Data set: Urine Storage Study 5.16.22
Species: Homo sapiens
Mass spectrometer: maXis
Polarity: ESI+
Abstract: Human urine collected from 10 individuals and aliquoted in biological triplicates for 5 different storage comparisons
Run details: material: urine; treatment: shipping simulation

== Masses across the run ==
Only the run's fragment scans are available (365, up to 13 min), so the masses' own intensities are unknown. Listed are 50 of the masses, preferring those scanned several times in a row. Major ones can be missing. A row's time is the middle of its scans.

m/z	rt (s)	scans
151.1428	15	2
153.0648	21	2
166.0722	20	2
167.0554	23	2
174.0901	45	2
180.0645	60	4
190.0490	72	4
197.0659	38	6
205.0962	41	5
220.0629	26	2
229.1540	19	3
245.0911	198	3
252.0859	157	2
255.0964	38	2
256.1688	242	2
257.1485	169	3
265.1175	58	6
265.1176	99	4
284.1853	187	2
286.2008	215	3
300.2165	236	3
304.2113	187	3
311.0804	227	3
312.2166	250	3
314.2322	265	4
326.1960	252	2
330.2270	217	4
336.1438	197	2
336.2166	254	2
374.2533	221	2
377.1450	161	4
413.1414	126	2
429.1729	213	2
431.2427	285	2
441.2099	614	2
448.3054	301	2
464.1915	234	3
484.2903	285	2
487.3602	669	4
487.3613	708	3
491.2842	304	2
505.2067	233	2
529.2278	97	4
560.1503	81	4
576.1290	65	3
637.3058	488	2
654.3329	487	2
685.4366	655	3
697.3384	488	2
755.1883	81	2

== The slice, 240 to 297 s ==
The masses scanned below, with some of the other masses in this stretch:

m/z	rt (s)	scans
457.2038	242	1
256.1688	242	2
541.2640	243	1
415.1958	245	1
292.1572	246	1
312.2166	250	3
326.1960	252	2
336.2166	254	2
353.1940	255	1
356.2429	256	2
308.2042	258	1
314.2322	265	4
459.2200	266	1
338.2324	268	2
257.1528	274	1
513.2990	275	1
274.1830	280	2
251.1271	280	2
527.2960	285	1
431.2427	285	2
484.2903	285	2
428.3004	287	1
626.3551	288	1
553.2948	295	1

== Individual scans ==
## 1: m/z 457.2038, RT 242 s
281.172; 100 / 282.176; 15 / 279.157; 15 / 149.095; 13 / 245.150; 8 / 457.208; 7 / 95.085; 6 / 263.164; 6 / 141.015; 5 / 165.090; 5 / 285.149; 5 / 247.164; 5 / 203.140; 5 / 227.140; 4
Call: C20H34NaO10+; most likely C20H34O10 as [M+Na]+. No structure assigned. This ion alone may not settle the call. Estimated probability 0.83.
Assigned peaks: 95.085 C7H11+ | 141.015 C4H6NaO4+ | 149.095 C10H13O+ | 165.090 C10H13O2+ | 247.164 C14H24NaO2+ | 263.164 C16H23O3+

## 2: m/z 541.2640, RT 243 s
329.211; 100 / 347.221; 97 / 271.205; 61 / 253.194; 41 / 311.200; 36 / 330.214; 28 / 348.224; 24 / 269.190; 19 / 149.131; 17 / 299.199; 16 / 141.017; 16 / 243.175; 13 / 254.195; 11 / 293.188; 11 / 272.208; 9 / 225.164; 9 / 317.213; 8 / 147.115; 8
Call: Tentatively CC12CCC(OC3OC(C(=O)O)C(O)C(O)C3O)CC1CCC1C2C(=O)CC2(C)C1CCC2(O)C(=O)CO or a related isomer (C27H40O11, [M+H]+). Estimated probability 0.51. Class: Steroids and steroid derivatives. This scan alone may not settle the call.
Assigned peaks: 141.017 C6H5O4+ | 147.115 C11H15+ | 149.131 C11H17+ | 253.194 C19H25+ | 269.190 C19H25O+ | 271.205 C19H27O+ | 293.188 C21H25O+ | 299.199 C20H27O2+ | 311.200 C21H27O2+ | 329.211 C21H29O3+ | 347.221 C21H31O4+
Candidates for C27H40O11 [M+H]+, with the chance of each: 0.30 CC12CCC(OC3OC(C(=O)O)C(O)C(O)C3O)CC1CCC1C2C(=O)CC2(C)C1CCC2(O)C(=O)CO | 0.20 CC12CCC(O)CC1CCC1C2C(=O)CC2(C)C1CCC2(O)C(=O)COC1OC(C(=O)O)C(O)C(O)C1O | 0.50 none of these

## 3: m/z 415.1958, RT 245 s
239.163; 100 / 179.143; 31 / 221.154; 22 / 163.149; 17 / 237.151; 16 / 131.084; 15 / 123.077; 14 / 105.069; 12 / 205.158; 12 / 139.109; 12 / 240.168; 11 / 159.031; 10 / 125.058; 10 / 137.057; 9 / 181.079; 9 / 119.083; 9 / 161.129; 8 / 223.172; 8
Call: C20H31O9+; most likely C20H30O9 as [M+H]+. No structure assigned. Estimated probability 0.90.
Assigned peaks: 105.069 C8H9+ | 119.083 C9H11+ | 125.058 C7H9O2+ | 131.084 C10H11+ | 139.109 C9H15O+ | 179.143 C12H19O+ | 205.158 C14H21O+ | 221.154 C14H21O2+ | 239.163 C14H23O3+

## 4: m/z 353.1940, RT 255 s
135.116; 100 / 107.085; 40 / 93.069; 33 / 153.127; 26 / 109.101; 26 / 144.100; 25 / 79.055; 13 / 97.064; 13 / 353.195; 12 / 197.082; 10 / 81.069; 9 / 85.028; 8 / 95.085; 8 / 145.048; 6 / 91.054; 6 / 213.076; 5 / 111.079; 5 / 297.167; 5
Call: C19H29O6+; most likely C19H28O6 as [M+H]+. No structure assigned. This scan alone may not settle the call. Estimated probability 0.77.
Assigned peaks: 79.055 C6H7+ | 81.069 C6H9+ | 85.028 C4H5O2+ | 91.054 C7H7+ | 93.069 C7H9+ | 95.085 C7H11+ | 97.064 C6H9O+ | 107.085 C8H11+ | 109.101 C8H13+ | 111.079 C7H11O+ | 135.116 C10H15+ | 145.048 C6H9O4+ | 153.127 C10H17O+ | 297.167 C16H25O5+ loss of C3H4O | 353.195 C19H29O6+ precursor
Candidates for C19H28O6 [M+H]+, with the chance of each: 0.13 COC1=C(OC)C(=O)C(CCCCCCCCCC(=O)O)=C(C)C1=O | 0.87 none of these

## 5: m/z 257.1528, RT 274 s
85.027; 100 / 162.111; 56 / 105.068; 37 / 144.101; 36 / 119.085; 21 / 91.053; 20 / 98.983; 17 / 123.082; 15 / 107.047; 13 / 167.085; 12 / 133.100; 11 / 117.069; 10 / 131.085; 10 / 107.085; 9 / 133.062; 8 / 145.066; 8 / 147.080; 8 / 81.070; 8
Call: Low-mass fragments fit 131.085 C10H11+, 119.085 C9H11+, 117.069 C9H9+, 107.085 C8H11+, 81.070 C6H9+.

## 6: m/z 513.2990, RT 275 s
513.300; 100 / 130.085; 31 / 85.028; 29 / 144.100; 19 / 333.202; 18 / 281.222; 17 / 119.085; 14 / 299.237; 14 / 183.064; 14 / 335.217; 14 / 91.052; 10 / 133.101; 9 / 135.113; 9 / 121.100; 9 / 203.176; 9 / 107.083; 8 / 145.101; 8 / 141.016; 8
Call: Ion formula probably C26H45N2O6S+. Estimated probability 0.56.
Assigned peaks: 85.028 C4H5O2+ | 91.052 C7H7+ | 119.085 C9H11+ | 121.100 C9H13+ | 130.085 C6H12NO2+ | 133.101 C10H13+ | 135.113 C5H15N2O2+ | 144.100 C7H14NO2+ | 183.064 C9H11O4+ | 203.176 C15H23+ | 299.237 C18H35OS+ | 513.300 C26H45N2O6S+ precursor
Candidates for C26H44N2O6S [M+H]+, with the chance of each: 0.15 CCCCCCCC=CC=CC=CC(CC(=O)OC(CC(=O)[O-])C[N+](C)(C)C)SCC(N)C(=O)O (in silico) | 0.85 none of these

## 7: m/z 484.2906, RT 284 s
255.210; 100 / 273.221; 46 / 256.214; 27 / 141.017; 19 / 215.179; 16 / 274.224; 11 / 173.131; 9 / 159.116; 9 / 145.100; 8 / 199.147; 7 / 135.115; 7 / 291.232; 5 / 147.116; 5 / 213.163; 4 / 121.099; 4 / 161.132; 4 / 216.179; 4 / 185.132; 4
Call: [M+NH4]+ of C25H38O8; probably Androsterone glucuronide, CC12CCC3C(CCC4CC(OC5OC(C(=O)O)C(O)C(O)C5O)CCC43C)C1CCC2=O or a near isomer. Estimated probability 0.74. Class: Steroids and steroid derivatives.
Assigned peaks: 135.115 C10H15+ | 141.017 C6H5O4+ | 145.100 C11H13+ | 147.116 C11H15+ | 159.116 C12H15+ | 173.131 C13H17+ | 199.147 C15H19+ | 213.163 C16H21+ | 215.179 C16H23+ | 255.210 C19H27+ | 273.221 C19H29O+ | 291.232 C19H31O2+

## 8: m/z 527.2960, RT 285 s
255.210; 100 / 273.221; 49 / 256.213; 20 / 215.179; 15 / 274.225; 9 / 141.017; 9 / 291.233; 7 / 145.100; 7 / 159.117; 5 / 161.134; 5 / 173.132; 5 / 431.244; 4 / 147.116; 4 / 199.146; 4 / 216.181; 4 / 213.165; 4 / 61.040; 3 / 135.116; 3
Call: Low-mass fragments fit 173.132 C13H17+, 159.117 C12H15+, 145.100 C11H13+.

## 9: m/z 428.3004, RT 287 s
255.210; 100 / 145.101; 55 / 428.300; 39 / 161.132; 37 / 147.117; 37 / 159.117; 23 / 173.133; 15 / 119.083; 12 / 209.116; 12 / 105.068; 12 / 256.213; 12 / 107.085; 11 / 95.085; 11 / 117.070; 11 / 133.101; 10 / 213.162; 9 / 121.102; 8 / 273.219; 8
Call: Low-mass fragments fit 161.132 C12H17+, 145.101 C11H13+, 133.101 C10H13+, 107.085 C8H11+, 95.085 C7H11+.

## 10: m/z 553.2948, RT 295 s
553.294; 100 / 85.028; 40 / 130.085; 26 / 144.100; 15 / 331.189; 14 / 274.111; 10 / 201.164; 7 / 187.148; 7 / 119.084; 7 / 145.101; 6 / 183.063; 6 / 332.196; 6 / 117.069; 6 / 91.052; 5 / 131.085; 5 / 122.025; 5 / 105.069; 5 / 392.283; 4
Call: Low-mass fragments fit 145.101 C11H13+, 131.085 C10H11+, 117.069 C9H9+, 105.069 C8H9+, 85.028 C4H5O2+.

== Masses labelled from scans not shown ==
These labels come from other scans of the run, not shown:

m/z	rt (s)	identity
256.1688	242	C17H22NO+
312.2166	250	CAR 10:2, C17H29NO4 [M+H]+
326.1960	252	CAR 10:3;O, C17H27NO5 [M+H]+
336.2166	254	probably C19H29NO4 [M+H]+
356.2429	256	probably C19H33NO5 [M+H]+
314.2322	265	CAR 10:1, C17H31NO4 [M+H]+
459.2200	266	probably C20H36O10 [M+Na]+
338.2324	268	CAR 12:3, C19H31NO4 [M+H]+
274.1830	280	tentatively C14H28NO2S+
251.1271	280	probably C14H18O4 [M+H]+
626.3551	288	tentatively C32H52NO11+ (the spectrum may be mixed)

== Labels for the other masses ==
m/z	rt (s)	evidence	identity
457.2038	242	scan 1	probably C20H34O10 [M+Na]+
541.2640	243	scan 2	tentatively CC12CCC(OC3OC(C(=O)O)C(O)C(O)C3O)CC1CCC1C2C(=O)CC2(C)C1CCC2(O)C(=O)CO or an isomer, C27H40O11 [M+H]+
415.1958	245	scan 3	probably C20H30O9 [M+H]+
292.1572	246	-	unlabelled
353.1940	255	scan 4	probably C19H28O6 [M+H]+
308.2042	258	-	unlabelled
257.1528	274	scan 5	unlabelled
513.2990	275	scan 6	tentatively C26H45N2O6S+
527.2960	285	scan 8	unlabelled
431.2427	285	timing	probably [M+H-2H2O]+ of the molecule that gives 484.2903 (likely Androsterone glucuronide or an isomer)
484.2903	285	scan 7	likely Androsterone glucuronide or an isomer, C25H38O8 [M+NH4]+
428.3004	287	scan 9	unlabelled
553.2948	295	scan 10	unlabelled

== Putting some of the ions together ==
- At 285 s, 2 masses probably come from one molecule, likely Androsterone glucuronide or an isomer (C25H38O8): 484.2903 [M+NH4]+ and 431.2427 [M+H-2H2O]+.